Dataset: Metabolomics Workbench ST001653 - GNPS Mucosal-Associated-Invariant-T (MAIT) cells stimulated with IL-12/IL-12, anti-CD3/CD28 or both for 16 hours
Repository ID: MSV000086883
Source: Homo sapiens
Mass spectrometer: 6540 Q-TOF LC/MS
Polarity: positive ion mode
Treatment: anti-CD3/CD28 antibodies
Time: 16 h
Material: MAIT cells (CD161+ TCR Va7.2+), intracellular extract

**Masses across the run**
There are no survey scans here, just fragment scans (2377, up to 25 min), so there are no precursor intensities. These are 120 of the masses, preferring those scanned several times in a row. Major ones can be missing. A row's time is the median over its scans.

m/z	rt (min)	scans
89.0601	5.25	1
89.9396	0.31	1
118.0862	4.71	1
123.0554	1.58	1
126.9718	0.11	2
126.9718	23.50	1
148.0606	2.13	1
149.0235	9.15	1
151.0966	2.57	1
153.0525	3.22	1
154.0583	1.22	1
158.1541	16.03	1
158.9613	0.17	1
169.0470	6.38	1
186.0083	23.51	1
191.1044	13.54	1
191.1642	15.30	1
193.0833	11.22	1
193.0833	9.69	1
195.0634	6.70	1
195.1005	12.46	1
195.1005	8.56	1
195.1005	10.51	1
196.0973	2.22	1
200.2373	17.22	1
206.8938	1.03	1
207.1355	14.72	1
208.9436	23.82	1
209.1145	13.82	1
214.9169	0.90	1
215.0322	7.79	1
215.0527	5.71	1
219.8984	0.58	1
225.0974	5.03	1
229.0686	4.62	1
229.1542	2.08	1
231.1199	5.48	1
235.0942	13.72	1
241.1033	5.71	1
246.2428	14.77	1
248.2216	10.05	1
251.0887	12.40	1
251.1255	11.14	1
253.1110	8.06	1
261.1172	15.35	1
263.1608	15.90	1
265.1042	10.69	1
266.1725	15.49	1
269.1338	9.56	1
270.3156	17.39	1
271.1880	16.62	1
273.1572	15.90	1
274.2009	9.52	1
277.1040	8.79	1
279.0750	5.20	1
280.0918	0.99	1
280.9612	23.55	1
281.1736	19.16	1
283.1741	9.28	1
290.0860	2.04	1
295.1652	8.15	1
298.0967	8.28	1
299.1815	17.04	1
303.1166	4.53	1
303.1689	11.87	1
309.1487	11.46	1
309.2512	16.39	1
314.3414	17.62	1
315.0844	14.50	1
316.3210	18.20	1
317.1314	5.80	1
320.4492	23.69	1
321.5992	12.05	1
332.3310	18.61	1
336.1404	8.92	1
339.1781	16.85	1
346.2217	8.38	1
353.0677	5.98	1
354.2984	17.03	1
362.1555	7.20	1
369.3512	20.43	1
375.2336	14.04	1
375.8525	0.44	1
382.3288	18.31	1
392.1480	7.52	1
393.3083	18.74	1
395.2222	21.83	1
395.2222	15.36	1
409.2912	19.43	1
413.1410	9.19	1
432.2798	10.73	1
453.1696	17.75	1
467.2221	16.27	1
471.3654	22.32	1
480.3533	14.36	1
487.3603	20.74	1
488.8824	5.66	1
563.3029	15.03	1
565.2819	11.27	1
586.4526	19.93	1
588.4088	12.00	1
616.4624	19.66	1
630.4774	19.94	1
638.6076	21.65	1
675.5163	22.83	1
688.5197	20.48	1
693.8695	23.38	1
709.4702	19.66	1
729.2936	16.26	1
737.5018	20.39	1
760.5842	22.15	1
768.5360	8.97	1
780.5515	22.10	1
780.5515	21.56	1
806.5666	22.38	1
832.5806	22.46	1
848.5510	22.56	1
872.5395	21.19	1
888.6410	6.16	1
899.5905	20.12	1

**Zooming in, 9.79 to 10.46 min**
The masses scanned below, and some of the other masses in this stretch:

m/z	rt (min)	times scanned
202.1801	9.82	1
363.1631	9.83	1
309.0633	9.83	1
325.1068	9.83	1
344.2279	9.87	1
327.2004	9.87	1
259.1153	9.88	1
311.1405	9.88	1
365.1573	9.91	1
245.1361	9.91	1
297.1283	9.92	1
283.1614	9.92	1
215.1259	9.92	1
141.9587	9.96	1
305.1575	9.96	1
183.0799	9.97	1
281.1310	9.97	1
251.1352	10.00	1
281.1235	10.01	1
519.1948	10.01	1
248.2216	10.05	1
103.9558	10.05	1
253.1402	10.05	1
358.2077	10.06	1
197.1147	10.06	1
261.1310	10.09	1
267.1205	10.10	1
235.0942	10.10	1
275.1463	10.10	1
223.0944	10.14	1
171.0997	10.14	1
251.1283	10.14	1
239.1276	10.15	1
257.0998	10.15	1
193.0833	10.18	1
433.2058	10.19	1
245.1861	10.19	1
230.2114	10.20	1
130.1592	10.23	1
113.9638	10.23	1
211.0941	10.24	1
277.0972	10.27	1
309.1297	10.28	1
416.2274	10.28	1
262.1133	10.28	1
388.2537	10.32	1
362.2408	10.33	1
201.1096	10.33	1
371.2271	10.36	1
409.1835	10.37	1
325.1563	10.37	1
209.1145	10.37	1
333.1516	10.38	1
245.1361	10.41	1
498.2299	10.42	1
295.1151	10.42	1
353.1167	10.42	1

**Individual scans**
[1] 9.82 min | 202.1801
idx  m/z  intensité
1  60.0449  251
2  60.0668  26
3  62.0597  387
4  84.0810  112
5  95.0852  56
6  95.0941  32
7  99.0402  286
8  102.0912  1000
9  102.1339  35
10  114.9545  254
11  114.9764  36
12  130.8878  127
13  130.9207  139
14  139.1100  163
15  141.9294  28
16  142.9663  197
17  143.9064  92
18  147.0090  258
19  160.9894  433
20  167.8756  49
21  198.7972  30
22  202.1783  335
[M+H]+ of C11H23NO2; best candidate, uncertain: 4-Hydroxy-1-(2-hydroxyethyl)-2,2,6,6-tetramethylpiperidine, CC1(C)CC(O)CC(C)(C)N1CCO.

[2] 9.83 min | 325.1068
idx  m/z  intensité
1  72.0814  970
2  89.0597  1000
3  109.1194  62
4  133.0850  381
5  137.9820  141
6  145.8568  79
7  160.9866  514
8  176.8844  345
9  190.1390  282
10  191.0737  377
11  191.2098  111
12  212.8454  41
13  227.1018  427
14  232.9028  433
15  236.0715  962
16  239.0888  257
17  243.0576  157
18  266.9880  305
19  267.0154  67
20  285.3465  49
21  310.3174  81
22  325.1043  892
By mass alone: 89.0597 C4H9O2+, 72.0814 C4H10N+. Often a marker: 89.0597 (polyethylene glycol unit); isomers are possible.

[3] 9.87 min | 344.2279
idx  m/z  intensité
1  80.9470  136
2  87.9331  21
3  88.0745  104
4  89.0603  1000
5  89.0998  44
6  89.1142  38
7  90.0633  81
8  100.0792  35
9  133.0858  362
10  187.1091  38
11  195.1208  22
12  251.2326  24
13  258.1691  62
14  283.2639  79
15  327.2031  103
[M+NH4]+ of C14H30O8: heptaethylene glycol, OCCOCCOCCOCCOCCOCCOCCO. Estimated probability 0.92. Class: Organooxygen compounds. This scan alone may not settle the call.
Structure candidates for C14H30O8 [M+NH4]+, most likely first:
heptaethylene glycol, OCCOCCOCCOCCOCCOCCOCCO: 0.92
not listed: 0.08
Peak formulas, by exact mass:
89.0603: C4H9O2+ (*CCOCCO)
133.0858: C6H13O3+ (*CCOCCOCCO)
258.1691: C13H24NO4+

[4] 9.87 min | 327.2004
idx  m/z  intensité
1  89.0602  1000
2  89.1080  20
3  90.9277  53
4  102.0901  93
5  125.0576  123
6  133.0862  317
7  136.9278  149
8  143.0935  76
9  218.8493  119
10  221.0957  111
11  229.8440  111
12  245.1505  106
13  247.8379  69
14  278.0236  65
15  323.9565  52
Elutes with scan 3, and the two masses fit one molecule, C14H30O8, as [M+NH4]+ there and [M+H]+ here. [M+H]+ of C14H30O8, probably heptaethylene glycol, OCCOCCOCCOCCOCCOCCOCCO. Estimated probability 0.84. Class: Organooxygen compounds.
Structure candidates for C14H30O8 [M+H]+, most likely first:
heptaethylene glycol, OCCOCCOCCOCCOCCOCCOCCO: 0.84
not listed: 0.16
Peak formulas, by exact mass:
89.0602: C4H9O2+ (*CCOCCO)
133.0862: C6H13O3+ (*CCOCCOCCO)

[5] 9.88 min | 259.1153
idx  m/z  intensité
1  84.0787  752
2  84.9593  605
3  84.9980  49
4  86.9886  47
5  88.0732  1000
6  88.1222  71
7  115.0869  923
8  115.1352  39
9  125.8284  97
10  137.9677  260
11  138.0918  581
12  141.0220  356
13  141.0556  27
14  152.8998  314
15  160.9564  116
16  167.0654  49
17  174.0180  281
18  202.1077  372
By mass alone: 138.0918 C8H12NO+, 115.0869 C5H11N2O+.

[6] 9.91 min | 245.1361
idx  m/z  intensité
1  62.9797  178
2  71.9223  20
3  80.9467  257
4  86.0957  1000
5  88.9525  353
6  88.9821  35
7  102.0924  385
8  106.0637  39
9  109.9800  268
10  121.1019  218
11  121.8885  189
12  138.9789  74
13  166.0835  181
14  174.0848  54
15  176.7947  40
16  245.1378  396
By mass alone: 121.1019 C9H13+, 86.0957 C5H12N+. Often a marker: 86.0957 (leucine or isoleucine immonium); isomers are possible.

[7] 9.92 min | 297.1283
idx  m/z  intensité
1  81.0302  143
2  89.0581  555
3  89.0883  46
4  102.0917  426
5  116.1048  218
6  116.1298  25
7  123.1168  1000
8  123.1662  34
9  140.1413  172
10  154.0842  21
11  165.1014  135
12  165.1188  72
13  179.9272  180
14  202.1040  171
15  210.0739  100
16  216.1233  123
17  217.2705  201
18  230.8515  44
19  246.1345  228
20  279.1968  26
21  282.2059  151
By mass alone: 123.1168 C9H15+, 102.0917 C5H12NO+.

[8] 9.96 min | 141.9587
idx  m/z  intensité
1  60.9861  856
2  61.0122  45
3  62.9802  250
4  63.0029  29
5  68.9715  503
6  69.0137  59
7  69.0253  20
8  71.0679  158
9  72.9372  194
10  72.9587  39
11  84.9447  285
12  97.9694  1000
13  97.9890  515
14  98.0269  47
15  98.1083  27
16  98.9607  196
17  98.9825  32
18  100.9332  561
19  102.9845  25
Reads as inorganic or metal-containing ion. Estimated probability 0.80.

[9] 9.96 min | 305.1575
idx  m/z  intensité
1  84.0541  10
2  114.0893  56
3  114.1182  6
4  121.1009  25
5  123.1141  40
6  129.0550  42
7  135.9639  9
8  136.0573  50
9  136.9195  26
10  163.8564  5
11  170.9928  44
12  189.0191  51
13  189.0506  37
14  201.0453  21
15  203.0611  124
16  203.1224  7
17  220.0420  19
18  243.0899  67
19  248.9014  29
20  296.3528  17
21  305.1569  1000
By mass alone: 121.1009 C9H13+.

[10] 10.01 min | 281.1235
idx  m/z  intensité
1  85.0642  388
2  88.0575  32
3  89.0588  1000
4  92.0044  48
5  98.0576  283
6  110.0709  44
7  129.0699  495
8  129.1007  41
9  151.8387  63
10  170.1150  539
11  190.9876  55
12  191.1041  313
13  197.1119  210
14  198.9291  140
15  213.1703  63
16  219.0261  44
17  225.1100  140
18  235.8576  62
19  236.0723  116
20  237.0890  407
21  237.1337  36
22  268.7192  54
By mass alone: 89.0588 C4H9O2+. Often a marker: 89.0588 (polyethylene glycol unit); isomers are possible.

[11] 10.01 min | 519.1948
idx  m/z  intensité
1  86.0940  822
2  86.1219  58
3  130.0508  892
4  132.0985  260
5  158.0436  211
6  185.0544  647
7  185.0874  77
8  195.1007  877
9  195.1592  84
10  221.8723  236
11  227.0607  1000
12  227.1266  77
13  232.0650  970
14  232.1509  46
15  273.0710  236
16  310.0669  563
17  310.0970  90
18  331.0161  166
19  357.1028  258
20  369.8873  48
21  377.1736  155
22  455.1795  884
Ranked ion formulas (unconfirmed): C23H32N2NaO10+ 0.11. Neutral losses: CH2O2 + H2O to 455.1795.

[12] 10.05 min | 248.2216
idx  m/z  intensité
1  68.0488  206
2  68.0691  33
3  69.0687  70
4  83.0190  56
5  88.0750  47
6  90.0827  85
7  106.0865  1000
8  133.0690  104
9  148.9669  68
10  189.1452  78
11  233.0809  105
C13H30NO3+; most likely C13H29NO3 as [M+H]+. No structure assigned. Estimated probability 0.72.
Peak formulas, by exact mass:
68.0488: C4H6N+
88.0750: C4H10NO+
106.0865: C4H12NO2+

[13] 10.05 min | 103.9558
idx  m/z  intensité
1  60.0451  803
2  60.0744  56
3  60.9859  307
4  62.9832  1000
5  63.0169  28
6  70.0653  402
Reads as inorganic or metal-containing ion. This scan alone may not settle the call. Estimated probability 0.78.

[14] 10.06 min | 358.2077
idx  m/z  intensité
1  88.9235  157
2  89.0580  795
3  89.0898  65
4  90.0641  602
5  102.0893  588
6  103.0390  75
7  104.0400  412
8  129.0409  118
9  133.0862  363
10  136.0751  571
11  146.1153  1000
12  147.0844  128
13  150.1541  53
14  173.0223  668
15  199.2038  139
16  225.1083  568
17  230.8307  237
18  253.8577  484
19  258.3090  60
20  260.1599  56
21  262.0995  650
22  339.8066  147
By mass alone: 133.0862 C6H13O3+, 103.0390 C4H7O3+. Often a marker: 133.0862 (polyethylene glycol unit); isomers are possible.

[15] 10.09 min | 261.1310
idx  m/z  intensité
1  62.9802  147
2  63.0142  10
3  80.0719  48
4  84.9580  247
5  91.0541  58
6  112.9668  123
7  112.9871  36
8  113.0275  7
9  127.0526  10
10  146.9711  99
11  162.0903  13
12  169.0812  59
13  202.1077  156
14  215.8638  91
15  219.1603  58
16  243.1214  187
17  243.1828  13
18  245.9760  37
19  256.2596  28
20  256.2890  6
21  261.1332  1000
Neutral losses: H2O to 243.1214. By mass alone: 91.0541 C7H7+. Often a marker: 91.0541 (benzyl or tropylium); isomers are possible.

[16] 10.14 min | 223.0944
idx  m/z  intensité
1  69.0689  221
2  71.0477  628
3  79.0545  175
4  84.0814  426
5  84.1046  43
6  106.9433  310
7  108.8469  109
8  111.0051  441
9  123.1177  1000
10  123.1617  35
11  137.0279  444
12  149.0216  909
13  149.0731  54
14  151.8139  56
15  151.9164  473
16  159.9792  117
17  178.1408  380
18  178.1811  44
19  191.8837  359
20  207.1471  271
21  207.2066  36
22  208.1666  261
By mass alone: 84.0814 C5H10N+, 79.0545 C6H7+, 69.0689 C5H9+. Often a marker: 84.0814 (lysine or pipecolate immonium); isomers are possible.

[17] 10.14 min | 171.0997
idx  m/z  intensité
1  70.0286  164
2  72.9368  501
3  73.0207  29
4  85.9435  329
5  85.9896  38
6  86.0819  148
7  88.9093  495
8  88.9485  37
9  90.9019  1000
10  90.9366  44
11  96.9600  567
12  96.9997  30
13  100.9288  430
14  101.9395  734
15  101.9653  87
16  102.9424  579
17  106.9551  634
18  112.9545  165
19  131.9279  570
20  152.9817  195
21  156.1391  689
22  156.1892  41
No confident match or formula.

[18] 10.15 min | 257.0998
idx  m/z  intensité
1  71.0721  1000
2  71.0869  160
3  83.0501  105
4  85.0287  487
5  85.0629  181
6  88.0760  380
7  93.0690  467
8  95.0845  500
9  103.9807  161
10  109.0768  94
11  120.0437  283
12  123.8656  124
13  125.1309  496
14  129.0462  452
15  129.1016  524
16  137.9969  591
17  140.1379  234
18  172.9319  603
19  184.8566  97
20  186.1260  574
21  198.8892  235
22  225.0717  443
By mass alone: 109.0768 C6H9N2+, 93.0690 C7H9+, 88.0760 C4H10NO+, 85.0287 C4H5O2+.

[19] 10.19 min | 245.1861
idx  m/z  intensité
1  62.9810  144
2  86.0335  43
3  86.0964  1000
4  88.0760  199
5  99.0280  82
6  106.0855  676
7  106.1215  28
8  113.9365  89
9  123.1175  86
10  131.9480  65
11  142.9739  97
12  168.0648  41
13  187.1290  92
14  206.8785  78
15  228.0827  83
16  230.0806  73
C12H25N2O3+; most likely C12H24N2O3 as [M+H]+. No structure assigned. Estimated probability 0.87. Class: Carboxylic acids and derivatives.
Structure candidates for C12H24N2O3 [M+H]+, most likely first:
Leucylleucine, CC(C)CC(N)C(=O)NC(CC(C)C)C(=O)O: 0.22
H-Leu-Ile-OH, CCC(C)C(NC(=O)C(N)CC(C)C)C(=O)O: 0.06
H-Ile-Leu-OH, CCC(C)C(N)C(=O)NC(CC(C)C)C(=O)O: 0.03
not listed: 0.69
Peak formulas, by exact mass:
86.0964: C5H12N+
88.0760: C4H10NO+
106.0855: C4H12NO2+
123.1175: C9H15+

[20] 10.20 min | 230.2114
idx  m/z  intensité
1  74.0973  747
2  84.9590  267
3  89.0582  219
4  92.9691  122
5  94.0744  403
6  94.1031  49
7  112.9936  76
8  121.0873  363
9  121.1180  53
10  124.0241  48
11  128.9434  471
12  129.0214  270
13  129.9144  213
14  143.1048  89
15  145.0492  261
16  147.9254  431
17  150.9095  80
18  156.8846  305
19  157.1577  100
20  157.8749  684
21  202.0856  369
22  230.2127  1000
Tentative composition C13H28NO2+. Much of the strong signal is not assigned to this ion.

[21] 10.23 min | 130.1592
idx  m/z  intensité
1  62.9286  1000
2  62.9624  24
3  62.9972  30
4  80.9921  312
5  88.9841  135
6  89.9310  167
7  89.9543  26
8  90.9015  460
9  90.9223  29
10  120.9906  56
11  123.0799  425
Tentative composition C8H20N+. Much of the strong signal is not assigned to this ion.

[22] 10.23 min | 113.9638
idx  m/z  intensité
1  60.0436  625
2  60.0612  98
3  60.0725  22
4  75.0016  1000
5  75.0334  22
Reads as inorganic or metal-containing ion. This scan alone may not settle the call. Estimated probability 0.73.

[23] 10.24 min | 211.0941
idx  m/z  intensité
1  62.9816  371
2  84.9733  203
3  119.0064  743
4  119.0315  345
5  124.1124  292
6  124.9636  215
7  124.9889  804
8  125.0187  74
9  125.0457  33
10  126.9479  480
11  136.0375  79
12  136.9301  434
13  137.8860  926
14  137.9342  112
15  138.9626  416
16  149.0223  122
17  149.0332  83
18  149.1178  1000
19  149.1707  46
No confident match or formula.

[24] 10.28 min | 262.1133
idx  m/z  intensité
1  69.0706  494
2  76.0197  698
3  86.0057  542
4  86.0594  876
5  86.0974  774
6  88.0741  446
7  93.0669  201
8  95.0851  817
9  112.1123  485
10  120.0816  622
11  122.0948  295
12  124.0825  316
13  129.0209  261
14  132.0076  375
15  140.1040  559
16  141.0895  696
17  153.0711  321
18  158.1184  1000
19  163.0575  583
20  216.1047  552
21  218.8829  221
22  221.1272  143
By mass alone: 120.0816 C8H10N+, 69.0706 C5H9+. Often a marker: 120.0816 (phenylalanine immonium); isomers are possible.

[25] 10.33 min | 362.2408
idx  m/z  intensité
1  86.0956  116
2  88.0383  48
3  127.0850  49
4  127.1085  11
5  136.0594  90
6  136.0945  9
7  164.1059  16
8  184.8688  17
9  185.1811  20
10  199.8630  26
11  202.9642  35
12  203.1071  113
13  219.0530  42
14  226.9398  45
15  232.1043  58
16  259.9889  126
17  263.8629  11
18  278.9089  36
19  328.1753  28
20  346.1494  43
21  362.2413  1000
By mass alone: 88.0383 C3H6NO2+, 86.0956 C5H12N+. Often a marker: 86.0956 (leucine or isoleucine immonium); isomers are possible.

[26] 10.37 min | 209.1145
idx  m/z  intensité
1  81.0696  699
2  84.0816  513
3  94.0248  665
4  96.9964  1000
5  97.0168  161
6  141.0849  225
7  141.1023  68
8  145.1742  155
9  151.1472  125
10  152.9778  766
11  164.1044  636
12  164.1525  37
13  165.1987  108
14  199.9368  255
By mass alone: 141.1023 C7H13N2O+, 81.0696 C6H9+.

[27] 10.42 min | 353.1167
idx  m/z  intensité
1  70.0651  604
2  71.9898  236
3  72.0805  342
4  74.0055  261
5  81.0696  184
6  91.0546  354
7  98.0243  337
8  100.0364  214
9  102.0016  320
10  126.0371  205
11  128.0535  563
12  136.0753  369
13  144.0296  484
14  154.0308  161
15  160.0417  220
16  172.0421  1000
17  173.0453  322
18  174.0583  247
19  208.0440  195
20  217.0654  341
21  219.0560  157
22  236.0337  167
C16H21N2O5S+; most likely C16H20N2O5S as [M+H]+. No structure assigned. Estimated probability 0.94. Class: Carboxylic acids and derivatives.
Structure candidates for C16H20N2O5S [M+H]+, most likely first:
Benzylpenicilloic acid, CC1(C)SC(C(NC(=O)Cc2ccccc2)C(=O)O)NC1C(=O)O: 0.33
CC1(C)C(C(=O)O)N2C(=O)C(NC(=O)Cc3ccccc3)C2[SH]1O: 0.14
not listed: 0.53
Peak formulas, by exact mass:
70.0651: C4H8N+
71.9898: C2H2NS+
72.0805: C4H10N+
74.0055: C2H4NS+
81.0696: C6H9+
91.0546: C7H7+
98.0243: C4H4NO2+
102.0016: C3H4NOS+
126.0371: C6H8NS+
128.0535: C6H10NS+
136.0753: C8H10NO+
144.0296: C5H6NO4+
160.0417: C6H10NO2S+
172.0421: C7H10NO2S+
174.0583: C7H12NO2S+

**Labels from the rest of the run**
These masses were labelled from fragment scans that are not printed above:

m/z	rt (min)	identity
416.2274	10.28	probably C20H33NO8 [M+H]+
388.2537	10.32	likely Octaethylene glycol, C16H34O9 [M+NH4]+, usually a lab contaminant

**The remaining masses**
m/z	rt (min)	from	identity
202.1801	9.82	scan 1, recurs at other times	tentatively 4-Hydroxy-1-(2-hydroxyethyl)-2,2,6,6-tetramethylpiperidine, C11H23NO2 [M+H]+, usually a lab contaminant (perhaps background, or a peak's tail)
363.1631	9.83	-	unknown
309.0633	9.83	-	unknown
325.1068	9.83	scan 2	unknown
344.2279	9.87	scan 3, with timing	probably [M+NH4]+ of the molecule that gives 327.2004 (likely heptaethylene glycol), usually a lab contaminant
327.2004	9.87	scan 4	likely heptaethylene glycol, C14H30O8 [M+H]+, usually a lab contaminant
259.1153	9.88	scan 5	unknown
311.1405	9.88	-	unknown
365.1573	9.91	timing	probably [M+K]+ of the molecule that gives 327.2004 (likely heptaethylene glycol), usually a lab contaminant
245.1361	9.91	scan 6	unknown
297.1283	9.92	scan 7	unknown
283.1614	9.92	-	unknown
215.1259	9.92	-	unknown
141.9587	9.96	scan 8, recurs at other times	probably an inorganic or metal-containing ion (perhaps background, or a peak's tail)
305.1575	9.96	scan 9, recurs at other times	unknown (perhaps background, or a peak's tail)
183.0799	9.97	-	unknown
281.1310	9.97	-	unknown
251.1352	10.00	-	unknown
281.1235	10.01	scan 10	unknown
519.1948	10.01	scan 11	unknown
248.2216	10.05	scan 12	probably C13H29NO3 [M+H]+
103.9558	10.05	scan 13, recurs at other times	probably an inorganic or metal-containing ion (perhaps background, or a peak's tail)
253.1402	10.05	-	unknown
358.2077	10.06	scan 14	unknown
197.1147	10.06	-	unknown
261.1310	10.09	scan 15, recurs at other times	unknown (perhaps background, or a peak's tail)
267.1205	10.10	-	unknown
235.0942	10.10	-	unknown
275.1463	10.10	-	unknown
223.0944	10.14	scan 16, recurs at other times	unknown (perhaps background, or a peak's tail)
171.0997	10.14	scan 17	unknown
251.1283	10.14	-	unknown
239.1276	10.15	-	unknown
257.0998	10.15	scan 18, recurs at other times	unknown (perhaps background, or a peak's tail)
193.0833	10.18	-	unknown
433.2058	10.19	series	likely an ethoxylated polymer, one of a series 44.026 Da apart in neutral mass
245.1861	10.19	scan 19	probably C12H24N2O3 [M+H]+
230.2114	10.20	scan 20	tentatively C13H28NO2+ (the spectrum may be mixed)
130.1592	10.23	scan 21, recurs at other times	tentatively C8H20N+ (the spectrum may be mixed) (perhaps background, or a peak's tail)
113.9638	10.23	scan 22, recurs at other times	probably an inorganic or metal-containing ion (perhaps background, or a peak's tail)
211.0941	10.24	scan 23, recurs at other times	unknown (perhaps background, or a peak's tail)
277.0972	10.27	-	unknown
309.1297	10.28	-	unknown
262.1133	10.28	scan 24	unknown
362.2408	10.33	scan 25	unknown
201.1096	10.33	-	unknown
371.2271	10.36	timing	probably [M+H]+ of the molecule that gives 388.2537 (likely Octaethylene glycol), usually a lab contaminant
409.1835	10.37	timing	probably [M+K]+ of the molecule that gives 388.2537 (likely Octaethylene glycol), usually a lab contaminant
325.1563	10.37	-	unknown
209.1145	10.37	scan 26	unknown
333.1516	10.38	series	likely an ethoxylated polymer, one of a series 44.026 Da apart in neutral mass
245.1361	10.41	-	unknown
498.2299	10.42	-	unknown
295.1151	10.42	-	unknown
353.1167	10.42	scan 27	probably C16H20N2O5S [M+H]+

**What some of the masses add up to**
- At 9.87 min, 3 masses probably come from one molecule, likely heptaethylene glycol (C14H30O8), usually a lab contaminant: 327.2004 [M+H]+, 344.2279 [M+NH4]+ and 365.1573 [M+K]+.
- At 10.32 min, 3 masses probably come from one molecule, likely Octaethylene glycol (C16H34O9), usually a lab contaminant: 388.2537 [M+NH4]+, 371.2271 [M+H]+ and 409.1835 [M+K]+.